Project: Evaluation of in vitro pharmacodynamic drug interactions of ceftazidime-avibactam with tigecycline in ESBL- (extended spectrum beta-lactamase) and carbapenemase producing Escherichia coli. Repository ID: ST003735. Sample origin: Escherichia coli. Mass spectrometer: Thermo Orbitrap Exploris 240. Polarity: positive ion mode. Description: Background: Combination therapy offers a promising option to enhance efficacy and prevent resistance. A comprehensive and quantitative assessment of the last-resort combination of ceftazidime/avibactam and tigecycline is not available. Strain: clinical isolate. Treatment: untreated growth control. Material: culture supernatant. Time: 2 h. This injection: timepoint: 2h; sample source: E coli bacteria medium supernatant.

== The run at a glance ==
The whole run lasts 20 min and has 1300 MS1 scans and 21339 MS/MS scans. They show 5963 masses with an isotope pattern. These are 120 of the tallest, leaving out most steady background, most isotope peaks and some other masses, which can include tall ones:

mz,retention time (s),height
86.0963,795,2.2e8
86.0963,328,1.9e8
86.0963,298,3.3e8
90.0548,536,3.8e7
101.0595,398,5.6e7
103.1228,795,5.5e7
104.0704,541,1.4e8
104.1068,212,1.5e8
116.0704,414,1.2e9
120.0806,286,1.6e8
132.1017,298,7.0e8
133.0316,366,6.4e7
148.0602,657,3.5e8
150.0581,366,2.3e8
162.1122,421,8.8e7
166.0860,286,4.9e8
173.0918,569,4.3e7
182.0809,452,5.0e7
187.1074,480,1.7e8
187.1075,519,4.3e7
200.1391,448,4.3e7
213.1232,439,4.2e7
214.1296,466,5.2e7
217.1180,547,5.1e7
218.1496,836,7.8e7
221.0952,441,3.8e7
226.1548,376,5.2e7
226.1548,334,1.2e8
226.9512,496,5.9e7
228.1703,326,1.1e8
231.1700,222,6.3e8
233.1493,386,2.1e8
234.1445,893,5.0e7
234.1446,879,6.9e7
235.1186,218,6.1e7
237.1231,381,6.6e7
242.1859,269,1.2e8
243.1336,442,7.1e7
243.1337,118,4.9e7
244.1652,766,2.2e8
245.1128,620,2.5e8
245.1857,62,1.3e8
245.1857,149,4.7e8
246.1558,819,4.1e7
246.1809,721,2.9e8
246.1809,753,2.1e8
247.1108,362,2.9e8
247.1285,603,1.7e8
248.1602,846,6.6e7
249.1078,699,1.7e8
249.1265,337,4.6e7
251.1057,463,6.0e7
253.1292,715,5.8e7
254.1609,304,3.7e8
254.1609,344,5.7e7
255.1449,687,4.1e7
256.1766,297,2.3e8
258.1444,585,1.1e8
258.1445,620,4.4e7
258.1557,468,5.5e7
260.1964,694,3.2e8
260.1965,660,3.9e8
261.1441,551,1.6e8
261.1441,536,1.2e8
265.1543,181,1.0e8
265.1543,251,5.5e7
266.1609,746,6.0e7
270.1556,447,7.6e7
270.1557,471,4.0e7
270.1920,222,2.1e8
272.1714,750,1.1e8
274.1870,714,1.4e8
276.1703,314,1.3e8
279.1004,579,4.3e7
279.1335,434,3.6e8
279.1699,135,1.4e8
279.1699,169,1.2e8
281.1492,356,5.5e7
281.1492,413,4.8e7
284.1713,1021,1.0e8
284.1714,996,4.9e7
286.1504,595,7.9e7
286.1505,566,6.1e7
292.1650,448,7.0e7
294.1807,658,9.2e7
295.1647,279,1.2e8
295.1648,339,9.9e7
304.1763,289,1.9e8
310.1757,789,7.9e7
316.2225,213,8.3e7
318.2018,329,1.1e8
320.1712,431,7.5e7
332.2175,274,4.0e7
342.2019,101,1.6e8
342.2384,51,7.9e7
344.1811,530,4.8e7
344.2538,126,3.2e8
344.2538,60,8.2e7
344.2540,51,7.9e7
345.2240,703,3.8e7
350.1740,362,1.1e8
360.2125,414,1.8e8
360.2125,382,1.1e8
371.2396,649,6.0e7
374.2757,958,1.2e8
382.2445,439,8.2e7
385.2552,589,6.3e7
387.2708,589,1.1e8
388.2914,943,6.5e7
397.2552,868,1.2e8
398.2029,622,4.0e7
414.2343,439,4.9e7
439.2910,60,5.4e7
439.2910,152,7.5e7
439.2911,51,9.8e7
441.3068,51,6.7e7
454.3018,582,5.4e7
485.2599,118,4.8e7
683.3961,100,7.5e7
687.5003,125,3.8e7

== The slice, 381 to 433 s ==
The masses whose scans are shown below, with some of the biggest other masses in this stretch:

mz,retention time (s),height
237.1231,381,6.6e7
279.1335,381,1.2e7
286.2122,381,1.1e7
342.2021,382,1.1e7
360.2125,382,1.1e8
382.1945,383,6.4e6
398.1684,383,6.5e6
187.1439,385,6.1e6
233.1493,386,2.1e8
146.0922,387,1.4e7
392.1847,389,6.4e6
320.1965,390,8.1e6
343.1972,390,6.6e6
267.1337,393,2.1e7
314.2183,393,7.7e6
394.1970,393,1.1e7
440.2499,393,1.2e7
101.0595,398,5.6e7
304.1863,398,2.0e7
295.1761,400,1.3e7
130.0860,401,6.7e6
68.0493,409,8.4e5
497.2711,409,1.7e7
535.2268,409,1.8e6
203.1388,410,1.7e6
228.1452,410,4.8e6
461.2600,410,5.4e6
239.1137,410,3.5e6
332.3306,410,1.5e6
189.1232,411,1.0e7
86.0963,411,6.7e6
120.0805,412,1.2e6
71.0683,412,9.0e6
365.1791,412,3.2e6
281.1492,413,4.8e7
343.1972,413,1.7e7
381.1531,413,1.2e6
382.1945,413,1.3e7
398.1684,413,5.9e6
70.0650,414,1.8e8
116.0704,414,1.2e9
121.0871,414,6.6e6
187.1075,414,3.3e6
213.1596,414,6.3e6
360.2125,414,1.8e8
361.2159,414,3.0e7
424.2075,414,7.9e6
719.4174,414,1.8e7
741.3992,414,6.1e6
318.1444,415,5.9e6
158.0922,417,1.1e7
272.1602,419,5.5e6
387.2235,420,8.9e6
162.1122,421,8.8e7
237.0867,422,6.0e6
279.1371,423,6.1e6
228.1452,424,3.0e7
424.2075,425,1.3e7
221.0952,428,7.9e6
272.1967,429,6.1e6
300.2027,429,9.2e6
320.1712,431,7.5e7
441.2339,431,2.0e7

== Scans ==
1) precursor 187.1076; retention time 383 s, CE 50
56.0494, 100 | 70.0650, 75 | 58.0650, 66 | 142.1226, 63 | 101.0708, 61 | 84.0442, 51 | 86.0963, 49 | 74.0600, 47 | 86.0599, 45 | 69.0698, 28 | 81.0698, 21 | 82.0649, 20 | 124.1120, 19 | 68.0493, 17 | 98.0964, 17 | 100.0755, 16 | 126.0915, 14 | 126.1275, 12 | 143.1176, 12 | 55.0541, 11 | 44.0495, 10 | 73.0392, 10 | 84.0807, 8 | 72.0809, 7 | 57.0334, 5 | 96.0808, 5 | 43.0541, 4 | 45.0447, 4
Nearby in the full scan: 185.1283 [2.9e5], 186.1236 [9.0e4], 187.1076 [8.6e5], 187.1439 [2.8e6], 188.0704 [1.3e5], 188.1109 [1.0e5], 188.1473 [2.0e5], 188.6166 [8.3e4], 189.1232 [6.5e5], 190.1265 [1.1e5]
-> Composition C8H15N2O3+; not identified further.
Fragment ions:
  143.1176 = C7H15N2O+ (CO2 lost)
  126.0915 = C7H12NO+ (CH3NO2 lost)
  101.0708 = C4H9N2O+ (C4H6O2 lost)
  100.0755 = C5H10NO+ (C3H5NO2 lost)
  98.0964 = C6H12N+ (C2H3NO3 lost)
  96.0808 = C6H10N+ (C2H5NO3 lost)
  86.0963 = C5H12N+
  86.0599 = C4H8NO+
  84.0807 = C5H10N+
  84.0442 = C4H6NO+
  82.0649 = C5H8N+
  81.0698 = C6H9+
  74.0600 = C3H8NO+
  73.0392 = C2H5N2O+
  72.0809 = C4H10N+
  70.0650 = C4H8N+
  69.0698 = C5H9+
  68.0493 = C4H6N+
  58.0650 = C3H8N+
  57.0334 = C3H5O+
  56.0494 = C3H6N+
  55.0541 = C4H7+
  44.0495 = C2H6N+
  43.0541 = C3H7+

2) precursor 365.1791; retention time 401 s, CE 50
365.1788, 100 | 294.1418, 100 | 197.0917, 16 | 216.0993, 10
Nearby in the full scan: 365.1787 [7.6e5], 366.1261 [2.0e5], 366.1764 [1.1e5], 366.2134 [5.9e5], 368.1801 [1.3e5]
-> Tentative composition C15H26N4NaO5+.
Fragment ions:
  365.1788 = C15H26N4NaO5+ precursor
  294.1418 = C12H21N3NaO4+ (C3H5NO lost)
  216.0993 = C11H15NNaO2+
  197.0917 = C9H13N2O3+

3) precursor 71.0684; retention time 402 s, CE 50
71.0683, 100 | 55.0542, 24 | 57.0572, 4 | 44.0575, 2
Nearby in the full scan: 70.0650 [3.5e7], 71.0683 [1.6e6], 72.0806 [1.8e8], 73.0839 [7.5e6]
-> Composition C4H8N+; not identified further. The selected precursor is its M+1 isotope peak.

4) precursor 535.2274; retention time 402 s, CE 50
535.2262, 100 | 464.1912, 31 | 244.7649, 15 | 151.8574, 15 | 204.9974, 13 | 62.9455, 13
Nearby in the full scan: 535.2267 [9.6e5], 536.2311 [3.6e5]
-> [M+K]+ of C22H36N6O7; a weak lead is CC(NC(=O)C1CCCN1C(=O)CNC(=O)C(NC(=O)C1CCCN1C(=O)CN)C(C)C)C(=O)O or something close to it. Another ion of the same compound would help confirm this.

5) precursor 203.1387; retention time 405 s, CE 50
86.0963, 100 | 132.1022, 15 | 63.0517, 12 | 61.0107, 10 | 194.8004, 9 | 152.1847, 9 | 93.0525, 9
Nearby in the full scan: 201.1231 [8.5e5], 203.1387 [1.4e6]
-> Likely formula C9H18N2O3 ([M+H]+, ion C9H19N2O3+).
Chance of each structure for C9H18N2O3 [M+H]+:
  Ala-Ile, CCC(C)C(NC(=O)C(C)N)C(=O)O (0.28)
  Ala-Leu, CC(C)CC(NC(=O)C(C)N)C(=O)O (0.18)
  Leu-ala, CC(C)CC(N)C(=O)NC(C)C(=O)O (0.04)
  other (0.50)
Fragment ions:
  132.1022 = C6H14NO2+ (C3H5NO lost)
  86.0963 = C5H12N+

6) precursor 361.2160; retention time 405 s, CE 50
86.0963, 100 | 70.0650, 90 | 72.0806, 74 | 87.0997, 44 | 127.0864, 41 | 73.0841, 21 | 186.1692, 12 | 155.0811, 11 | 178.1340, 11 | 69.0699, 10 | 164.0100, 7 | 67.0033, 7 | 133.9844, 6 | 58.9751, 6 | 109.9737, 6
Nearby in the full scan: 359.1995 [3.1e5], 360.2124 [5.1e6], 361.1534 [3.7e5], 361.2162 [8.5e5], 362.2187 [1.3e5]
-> Likely formula C16H29N3O6 ([M+H]+, ion C16H30N3O6+). The selected precursor is its M+1 isotope peak.

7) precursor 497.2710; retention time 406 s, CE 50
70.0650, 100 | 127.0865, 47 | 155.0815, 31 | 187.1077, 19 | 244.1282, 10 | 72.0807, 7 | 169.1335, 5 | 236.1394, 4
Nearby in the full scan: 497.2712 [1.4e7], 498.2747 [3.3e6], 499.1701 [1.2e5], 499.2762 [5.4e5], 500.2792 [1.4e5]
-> Appears at about the same time as scan 4, and the two masses fit one molecule, C22H36N6O7, as [M+K]+ there and [M+H]+ here. [M+H]+ of C22H36N6O7; a weak lead is CC(NC(=O)C1CCCN1C(=O)CNC(=O)C(NC(=O)C1CCCN1C(=O)CN)C(C)C)C(=O)O or something close to it. Likely class: Polypeptides.
Fragment ions:
  244.1282 = C10H18N3O4+
  236.1394 = C12H18N3O2+
  187.1077 = C8H15N2O3+
  169.1335 = C9H17N2O+
  155.0815 = C7H11N2O2+
  127.0865 = C6H11N2O+
  72.0807 = C4H10N+
  70.0650 = C4H8N+

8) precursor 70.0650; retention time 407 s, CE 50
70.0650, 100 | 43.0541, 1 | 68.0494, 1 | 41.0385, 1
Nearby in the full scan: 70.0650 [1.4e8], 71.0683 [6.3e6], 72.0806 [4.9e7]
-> Composition C4H8N+; not identified further.
Fragment ions:
  70.0650 = C4H8N+ precursor
  43.0541 = C3H7+ (HCN lost)
  41.0385 = C3H5+ (CH3N lost)

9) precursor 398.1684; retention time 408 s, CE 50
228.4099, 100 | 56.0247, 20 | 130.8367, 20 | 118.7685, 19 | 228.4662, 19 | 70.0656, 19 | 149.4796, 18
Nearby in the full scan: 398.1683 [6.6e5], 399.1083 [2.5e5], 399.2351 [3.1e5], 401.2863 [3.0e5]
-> Composition C16H29KN3O6+; not identified further. Another ion of the same compound would help confirm this. Much of the strong signal is not assigned to this ion.

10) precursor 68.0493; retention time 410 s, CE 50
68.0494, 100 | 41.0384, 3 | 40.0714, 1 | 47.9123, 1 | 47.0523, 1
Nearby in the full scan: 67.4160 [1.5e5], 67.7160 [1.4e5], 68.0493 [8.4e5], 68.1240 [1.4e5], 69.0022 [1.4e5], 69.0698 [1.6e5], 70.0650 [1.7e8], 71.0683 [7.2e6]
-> Composition C4H6N+; not identified further.
Fragment ions:
  68.0494 = C4H6N+ precursor
  41.0384 = C3H5+ (HCN lost)

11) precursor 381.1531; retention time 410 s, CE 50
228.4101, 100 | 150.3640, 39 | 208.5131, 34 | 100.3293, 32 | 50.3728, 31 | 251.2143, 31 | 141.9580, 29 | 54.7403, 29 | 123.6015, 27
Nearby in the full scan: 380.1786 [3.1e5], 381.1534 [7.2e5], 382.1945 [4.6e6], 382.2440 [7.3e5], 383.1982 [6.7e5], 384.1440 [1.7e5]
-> Appears at about the same time as scan 2, and the two masses fit one molecule, C15H26N4O5, as [M+Na]+ there and [M+K]+ here. That would make the ion C15H26KN4O5+.

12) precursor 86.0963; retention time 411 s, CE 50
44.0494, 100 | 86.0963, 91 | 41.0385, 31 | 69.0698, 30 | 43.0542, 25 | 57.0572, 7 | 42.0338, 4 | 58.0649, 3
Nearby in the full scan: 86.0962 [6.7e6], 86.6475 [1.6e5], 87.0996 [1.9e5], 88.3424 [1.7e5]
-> Composition C5H12N+; not identified further. Possibly formed in the source.
Fragment ions:
  86.0963 = C5H12N+ precursor
  69.0698 = C5H9+ (NH3 lost)
  44.0494 = C2H6N+ (C3H6 lost)
  43.0542 = C3H7+ (C2H5N lost)
  42.0338 = C2H4N+ (C3H8 lost)
  41.0385 = C3H5+ (C2H7N lost)

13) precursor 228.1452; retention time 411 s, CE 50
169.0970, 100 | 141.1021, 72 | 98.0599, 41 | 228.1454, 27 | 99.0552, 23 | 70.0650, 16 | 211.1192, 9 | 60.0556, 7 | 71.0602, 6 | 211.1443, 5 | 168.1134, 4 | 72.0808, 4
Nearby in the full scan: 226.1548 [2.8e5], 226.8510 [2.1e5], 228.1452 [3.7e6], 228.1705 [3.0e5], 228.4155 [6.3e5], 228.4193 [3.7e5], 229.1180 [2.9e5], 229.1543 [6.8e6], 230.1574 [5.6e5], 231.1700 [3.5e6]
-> Likely formula C9H17N5O2 ([M+H]+, ion C9H18N5O2+). Likely class: Carboxylic acids and derivatives.
Chance of each structure for C9H17N5O2 [M+H]+:
  CC1NC(=O)C(CCCNC(=N)N)NC1=O (in silico) (0.15)
  other (0.85)
Fragment ions:
  228.1454 = C9H18N5O2+ precursor
  211.1192 = C9H15N4O2+ (NH3 lost)
  169.0970 = C8H13N2O2+ (CH5N3 lost)
  168.1134 = C8H14N3O+ (CH4N2O lost)
  141.1021 = C7H13N2O+ (C2H5N3O lost)
  99.0552 = C4H7N2O+
  98.0599 = C5H8NO+
  71.0602 = C3H7N2+
  70.0650 = C4H8N+

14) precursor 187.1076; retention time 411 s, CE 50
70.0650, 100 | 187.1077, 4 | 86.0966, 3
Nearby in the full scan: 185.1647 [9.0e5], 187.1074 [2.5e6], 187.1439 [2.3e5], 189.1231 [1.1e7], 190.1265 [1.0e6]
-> Composition C8H15N2O3+; not identified further. Possibly formed in the source.
Fragment ions:
  187.1077 = C8H15N2O3+ precursor
  70.0650 = C4H8N+

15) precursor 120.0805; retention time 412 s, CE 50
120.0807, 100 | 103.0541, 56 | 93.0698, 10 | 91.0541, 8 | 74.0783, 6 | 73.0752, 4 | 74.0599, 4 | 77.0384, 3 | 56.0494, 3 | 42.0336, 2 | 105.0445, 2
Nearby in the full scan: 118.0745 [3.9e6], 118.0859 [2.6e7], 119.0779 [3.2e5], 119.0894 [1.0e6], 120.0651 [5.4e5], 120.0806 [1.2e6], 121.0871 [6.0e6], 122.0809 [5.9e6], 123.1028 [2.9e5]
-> Composition C8H10N+; not identified further. Possibly formed in the source.
Fragment ions:
  120.0807 = C8H10N+ precursor
  103.0541 = C8H7+ (NH3 lost)
  93.0698 = C7H9+ (HCN lost)
  91.0541 = C7H7+ (CH3N lost)
  77.0384 = C6H5+ (C2H5N lost)
  56.0494 = C3H6N+ (C5H4 lost)

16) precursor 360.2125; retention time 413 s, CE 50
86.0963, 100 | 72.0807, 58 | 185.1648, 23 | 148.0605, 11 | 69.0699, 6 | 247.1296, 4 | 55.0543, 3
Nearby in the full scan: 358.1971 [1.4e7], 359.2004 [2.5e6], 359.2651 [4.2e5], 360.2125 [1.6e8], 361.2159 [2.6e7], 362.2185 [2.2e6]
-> Comes out with scan 9, and the two masses fit one molecule, C16H29N3O6, as [M+K]+ there and [M+H]+ here. [M+H]+ of C16H29N3O6; a weak lead is Ile-Val-Glu, CCC(C)C(N)C(=O)NC(C(=O)NC(CCC(=O)O)C(=O)O)C(C)C or something close to it. Likely class: Polypeptides.
Chance of each structure for C16H29N3O6 [M+H]+:
  Ile-Val-Glu, CCC(C)C(N)C(=O)NC(C(=O)NC(CCC(=O)O)C(=O)O)C(C)C (0.42)
  Leu-Val-Glu, CC(C)CC(N)C(=O)NC(C(=O)NC(CCC(=O)O)C(=O)O)C(C)C (0.06)
  Val-Ile-Glu, CCC(C)C(NC(=O)C(N)C(C)C)C(=O)NC(CCC(=O)O)C(=O)O (0.04)
  other (0.48)
Fragment ions:
  185.1648 = C10H21N2O+
  148.0605 = C5H10NO4+
  86.0963 = C5H12N+
  72.0807 = C4H10N+
  69.0699 = C5H9+

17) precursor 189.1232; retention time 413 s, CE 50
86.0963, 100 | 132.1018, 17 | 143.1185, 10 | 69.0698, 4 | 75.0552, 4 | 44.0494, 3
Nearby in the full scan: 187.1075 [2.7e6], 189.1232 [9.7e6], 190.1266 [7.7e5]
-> Likely formula C8H16N2O3 ([M+H]+, ion C8H17N2O3+).
Chance of each structure for C8H16N2O3 [M+H]+:
  Gly-Ile, CCC(C)C(NC(=O)CN)C(=O)O (0.15)
  Gly-Leu, CC(C)CC(NC(=O)CN)C(=O)O (0.12)
  other (0.73)
Fragment ions:
  143.1185 = C7H15N2O+ (CH2O2 lost)
  132.1018 = C6H14NO2+ (C2H3NO lost)
  86.0963 = C5H12N+

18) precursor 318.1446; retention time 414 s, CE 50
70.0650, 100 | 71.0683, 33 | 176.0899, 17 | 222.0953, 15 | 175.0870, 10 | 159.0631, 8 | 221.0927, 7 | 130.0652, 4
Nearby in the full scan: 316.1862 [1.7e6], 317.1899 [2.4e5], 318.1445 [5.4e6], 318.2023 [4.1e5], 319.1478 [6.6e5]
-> Likely formula C16H19N3O4 ([M+H]+, ion C16H20N3O4+).
Chance of each structure for C16H19N3O4 [M+H]+:
  O=C(O)C(Cc1c[nH]c2ccc(O)cc12)NC(=O)C1CCCN1 (in silico) (0.08)
  O=C(O)C(CC1C(=O)Nc2ccccc21)NC(=O)C1CCCN1 (in silico) (0.07)
  other (0.85)
Fragment ions:
  221.0927 = C11H13N2O3+ (C5H7NO lost)
  175.0870 = C10H11N2O+
  70.0650 = C4H8N+

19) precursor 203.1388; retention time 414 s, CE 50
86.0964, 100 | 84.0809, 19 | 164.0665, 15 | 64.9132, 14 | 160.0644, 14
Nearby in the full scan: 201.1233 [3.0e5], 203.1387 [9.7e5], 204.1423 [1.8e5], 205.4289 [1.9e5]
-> Composition C9H19N2O3+; not identified further. Likely class: Carboxylic acids and derivatives.
Chance of each structure for C9H18N2O3 [M+H]+:
  Leu-ala, CC(C)CC(N)C(=O)NC(C)C(=O)O (0.15)
  Ala-Leu, CC(C)CC(NC(=O)C(C)N)C(=O)O (0.06)
  other (0.79)
Fragment ions:
  86.0964 = C5H12N+
  84.0809 = C5H10N+

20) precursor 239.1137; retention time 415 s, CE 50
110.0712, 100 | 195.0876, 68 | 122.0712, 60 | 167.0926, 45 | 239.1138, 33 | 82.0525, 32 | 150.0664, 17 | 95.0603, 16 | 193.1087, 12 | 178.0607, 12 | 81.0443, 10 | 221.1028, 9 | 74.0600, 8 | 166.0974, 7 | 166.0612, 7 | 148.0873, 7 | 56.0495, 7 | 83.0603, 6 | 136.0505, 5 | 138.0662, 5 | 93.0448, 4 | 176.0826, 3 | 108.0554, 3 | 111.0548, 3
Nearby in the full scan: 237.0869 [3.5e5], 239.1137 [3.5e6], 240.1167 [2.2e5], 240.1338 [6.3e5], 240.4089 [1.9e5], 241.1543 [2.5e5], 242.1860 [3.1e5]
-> Likely formula C10H14N4O3 ([M+H]+, ion C10H15N4O3+).
Chance of each structure:
  CC(O)C1NC(=O)C(Cc2cnc[nH]2)NC1=O as [M+H]+ (in silico) (0.13)
  Thr-His, CC(O)C(N)C(=O)NC(Cc1cnc[nH]1)C(=O)O as [M+H-H2O]+ (0.10)
  other (0.77)
Fragment ions:
  239.1138 = C10H15N4O3+ precursor
  221.1028 = C10H13N4O2+ (H2O lost)
  195.0876 = C8H11N4O2+ (C2H4O lost)
  193.1087 = C9H13N4O+ (CH2O2 lost)
  178.0607 = C8H8N3O2+ (C2H7NO lost)
  167.0926 = C7H11N4O+ (C3H4O2 lost)
  166.0974 = C8H12N3O+ (C2H3NO2 lost)
  166.0612 = C7H8N3O2+ (C3H7NO lost)
  150.0664 = C7H8N3O+ (C3H7NO2 lost)
  148.0873 = C8H10N3+ (C2H5NO3 lost)
  138.0662 = C6H8N3O+
  136.0505 = C6H6N3O+
  122.0712 = C6H8N3+
  110.0712 = C5H8N3+
  95.0603 = C5H7N2+
  83.0603 = C4H7N2+
  81.0443 = C4H5N2+
  74.0600 = C3H8NO+
  56.0495 = C3H6N+

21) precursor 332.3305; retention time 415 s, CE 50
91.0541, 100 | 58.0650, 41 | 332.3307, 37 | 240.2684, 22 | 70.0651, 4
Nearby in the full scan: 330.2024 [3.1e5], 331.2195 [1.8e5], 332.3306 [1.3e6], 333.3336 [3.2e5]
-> Composition C23H42N+; not identified further.
Fragment ions:
  332.3307 = C23H42N+ precursor
  240.2684 = C16H34N+ (C7H8 lost)
  91.0541 = C7H7+
  70.0651 = C4H8N+
  58.0650 = C3H8N+

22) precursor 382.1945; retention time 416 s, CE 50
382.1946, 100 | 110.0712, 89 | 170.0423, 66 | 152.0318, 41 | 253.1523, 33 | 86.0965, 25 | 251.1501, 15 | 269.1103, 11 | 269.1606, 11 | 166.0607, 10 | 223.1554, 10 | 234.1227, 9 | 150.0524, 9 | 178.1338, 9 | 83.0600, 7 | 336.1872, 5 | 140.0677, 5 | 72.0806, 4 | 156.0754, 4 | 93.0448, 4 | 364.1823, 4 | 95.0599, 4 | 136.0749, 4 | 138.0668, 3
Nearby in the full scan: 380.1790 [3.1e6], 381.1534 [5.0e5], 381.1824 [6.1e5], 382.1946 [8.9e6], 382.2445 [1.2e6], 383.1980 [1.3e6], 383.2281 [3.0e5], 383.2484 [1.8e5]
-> Appears at about the same time as scan 16, and together they fit one molecule, C16H29N3O6, as [M+H]+ there and [M+Na]+ here. The ion is then C16H29N3NaO6+.
Chance of each structure for C16H29N3O6 [M+Na]+:
  Ile-Val-Glu, CCC(C)C(N)C(=O)NC(C(=O)NC(CCC(=O)O)C(=O)O)C(C)C (0.14)
  Leu-Val-Glu, CC(C)CC(N)C(=O)NC(C(=O)NC(CCC(=O)O)C(=O)O)C(C)C (0.09)
  other (0.77)
Fragment ions:
  382.1946 = C16H29N3NaO6+ precursor
  269.1103 = C10H18N2NaO5+
  253.1523 = C11H22N2NaO3+
  178.1338 = C10H16N3+
  170.0423 = C5H9NNaO4+
  166.0607 = C7H8N3O2+
  152.0318 = C5H7NNaO3+
  150.0524 = C6H9NNaO2+
  140.0677 = C5H11NNaO2+
  136.0749 = C8H10NO+
  110.0712 = C5H8N3+
  95.0599 = C5H7N2+
  93.0448 = C5H5N2+
  86.0965 = C5H12N+
  83.0600 = C4H7N2+
  72.0806 = C4H10N+

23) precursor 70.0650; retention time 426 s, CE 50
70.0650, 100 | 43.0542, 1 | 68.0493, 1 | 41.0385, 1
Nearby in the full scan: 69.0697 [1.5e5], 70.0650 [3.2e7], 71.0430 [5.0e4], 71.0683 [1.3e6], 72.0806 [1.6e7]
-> Composition C4H8N+; not identified further.
Fragment ions:
  70.0650 = C4H8N+ precursor
  43.0542 = C3H7+ (HCN lost)
  41.0385 = C3H5+ (CH3N lost)

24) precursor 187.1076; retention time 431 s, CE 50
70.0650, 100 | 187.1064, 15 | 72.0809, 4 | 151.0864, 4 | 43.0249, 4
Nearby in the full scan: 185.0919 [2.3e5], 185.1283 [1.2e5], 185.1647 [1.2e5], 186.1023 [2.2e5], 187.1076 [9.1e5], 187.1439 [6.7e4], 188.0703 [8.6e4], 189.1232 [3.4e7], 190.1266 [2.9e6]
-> Composition C8H15N2O3+; not identified further. Possibly formed in the source.
Fragment ions:
  187.1064 = C8H15N2O3+ precursor
  151.0864 = C8H11N2O+ (2 H2O lost)
  72.0809 = C4H10N+
  70.0650 = C4H8N+

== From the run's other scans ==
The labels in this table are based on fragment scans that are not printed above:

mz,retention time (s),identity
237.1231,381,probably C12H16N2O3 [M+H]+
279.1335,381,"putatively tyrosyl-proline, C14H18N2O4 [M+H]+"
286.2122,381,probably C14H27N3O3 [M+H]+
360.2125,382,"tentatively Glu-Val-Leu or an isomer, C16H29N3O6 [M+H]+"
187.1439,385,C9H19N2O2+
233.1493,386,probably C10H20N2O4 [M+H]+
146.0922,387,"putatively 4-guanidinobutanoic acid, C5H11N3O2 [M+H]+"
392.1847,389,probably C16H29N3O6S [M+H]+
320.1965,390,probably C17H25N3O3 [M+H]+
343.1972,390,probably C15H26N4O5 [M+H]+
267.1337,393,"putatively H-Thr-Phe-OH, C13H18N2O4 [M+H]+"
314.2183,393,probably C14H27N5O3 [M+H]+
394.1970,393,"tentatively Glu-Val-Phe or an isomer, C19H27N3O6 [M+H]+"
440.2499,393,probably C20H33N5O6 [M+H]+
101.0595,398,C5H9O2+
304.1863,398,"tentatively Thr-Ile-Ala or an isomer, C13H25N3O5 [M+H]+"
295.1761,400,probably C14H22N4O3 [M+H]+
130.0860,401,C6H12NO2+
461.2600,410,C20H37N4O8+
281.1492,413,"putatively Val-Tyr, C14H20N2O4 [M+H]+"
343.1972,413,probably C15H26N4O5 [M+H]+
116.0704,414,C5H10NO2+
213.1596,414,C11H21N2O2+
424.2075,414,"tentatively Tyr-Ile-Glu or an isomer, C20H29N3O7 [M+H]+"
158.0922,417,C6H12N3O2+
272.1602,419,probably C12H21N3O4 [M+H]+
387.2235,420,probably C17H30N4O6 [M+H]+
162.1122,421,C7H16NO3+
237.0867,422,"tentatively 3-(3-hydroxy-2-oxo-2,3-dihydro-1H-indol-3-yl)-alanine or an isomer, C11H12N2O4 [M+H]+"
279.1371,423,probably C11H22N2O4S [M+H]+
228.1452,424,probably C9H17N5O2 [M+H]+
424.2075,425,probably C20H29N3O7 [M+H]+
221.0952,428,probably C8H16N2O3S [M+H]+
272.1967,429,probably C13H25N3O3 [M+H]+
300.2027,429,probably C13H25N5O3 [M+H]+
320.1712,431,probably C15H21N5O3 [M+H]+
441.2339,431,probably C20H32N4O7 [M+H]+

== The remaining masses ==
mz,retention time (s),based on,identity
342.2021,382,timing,probably [M+H-H2O]+ of the molecule that gives 360.2125 (tentatively Glu-Val-Leu or an isomer)
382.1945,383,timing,probably [M+Na]+ of the molecule that gives 360.2125 (tentatively Glu-Val-Leu or an isomer)
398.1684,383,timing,probably [M+K]+ of the molecule that gives 360.2125 (tentatively Glu-Val-Leu or an isomer)
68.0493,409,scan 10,C4H6N+
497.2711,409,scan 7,"tentatively CC(NC(=O)C1CCCN1C(=O)CNC(=O)C(NC(=O)C1CCCN1C(=O)CN)C(C)C)C(=O)O or an isomer, C22H36N6O7 [M+H]+"
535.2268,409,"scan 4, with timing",probably [M+K]+ of the molecule that gives 497.2711 (C22H36N6O7)
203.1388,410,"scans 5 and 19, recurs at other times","probably C9H18N2O3 [M+H]+ (perhaps background, or a peak's tail)"
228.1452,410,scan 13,probably C9H17N5O2 [M+H]+
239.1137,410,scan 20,probably C10H14N4O3 [M+H]+
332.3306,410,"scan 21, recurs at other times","C23H42N+ (perhaps background, or a peak's tail)"
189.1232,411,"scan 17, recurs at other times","probably C8H16N2O3 [M+H]+ (perhaps background, or a peak's tail)"
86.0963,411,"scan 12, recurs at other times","C5H12N+ (perhaps background, or a peak's tail)"
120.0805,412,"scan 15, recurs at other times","C8H10N+ (perhaps background, or a peak's tail)"
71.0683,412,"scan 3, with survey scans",probably an isotope peak of 70.0650
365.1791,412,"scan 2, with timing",probably [M+Na]+ of the molecule that gives 343.1972 (C15H26N4O5)
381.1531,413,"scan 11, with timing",probably [M+K]+ of the molecule that gives 343.1972 (C15H26N4O5)
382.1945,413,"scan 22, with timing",probably [M+Na]+ of the molecule that gives 360.2125 (tentatively Ile-Val-Glu or an isomer)
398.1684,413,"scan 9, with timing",probably [M+K]+ of the molecule that gives 360.2125 (tentatively Ile-Val-Glu or an isomer)
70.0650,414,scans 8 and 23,C4H8N+
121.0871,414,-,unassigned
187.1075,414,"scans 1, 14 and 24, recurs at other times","C8H15N2O3+ (perhaps background, or a peak's tail)"
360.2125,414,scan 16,"tentatively Ile-Val-Glu or an isomer, C16H29N3O6 [M+H]+"
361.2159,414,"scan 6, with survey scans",probably an isotope peak of 360.2125
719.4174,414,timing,probably [2M+H]+ of the molecule that gives 360.2125 (tentatively Ile-Val-Glu or an isomer)
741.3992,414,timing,probably [2M+Na]+ of the molecule that gives 360.2125 (tentatively Ile-Val-Glu or an isomer)
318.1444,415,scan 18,probably C16H19N3O4 [M+H]+

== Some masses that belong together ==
- At 382 s, 4 masses probably come from one molecule, tentatively Glu-Val-Leu or an isomer (C16H29N3O6): 360.2125 [M+H]+, 382.1945 [M+Na]+, 398.1684 [M+K]+ and 342.2021 [M+H-H2O]+.
- At 409 s, 2 masses probably come from one molecule, tentatively CC(NC(=O)C1CCCN1C(=O)CNC(=O)C(NC(=O)C1CCCN1C(=O)CN)C(C)C)C(=O)O or an isomer (C22H36N6O7): 497.2711 [M+H]+ and 535.2268 [M+K]+.
- At 413 s, 3 masses probably come from one molecule, C15H26N4O5: 343.1972 [M+H]+, 365.1791 [M+Na]+ and 381.1531 [M+K]+.
- At 414 s, 5 masses probably come from one molecule, tentatively Ile-Val-Glu or an isomer (C16H29N3O6): 360.2125 [M+H]+, 382.1945 [M+Na]+, 398.1684 [M+K]+, 719.4174 [2M+H]+ and 741.3992 [2M+Na]+.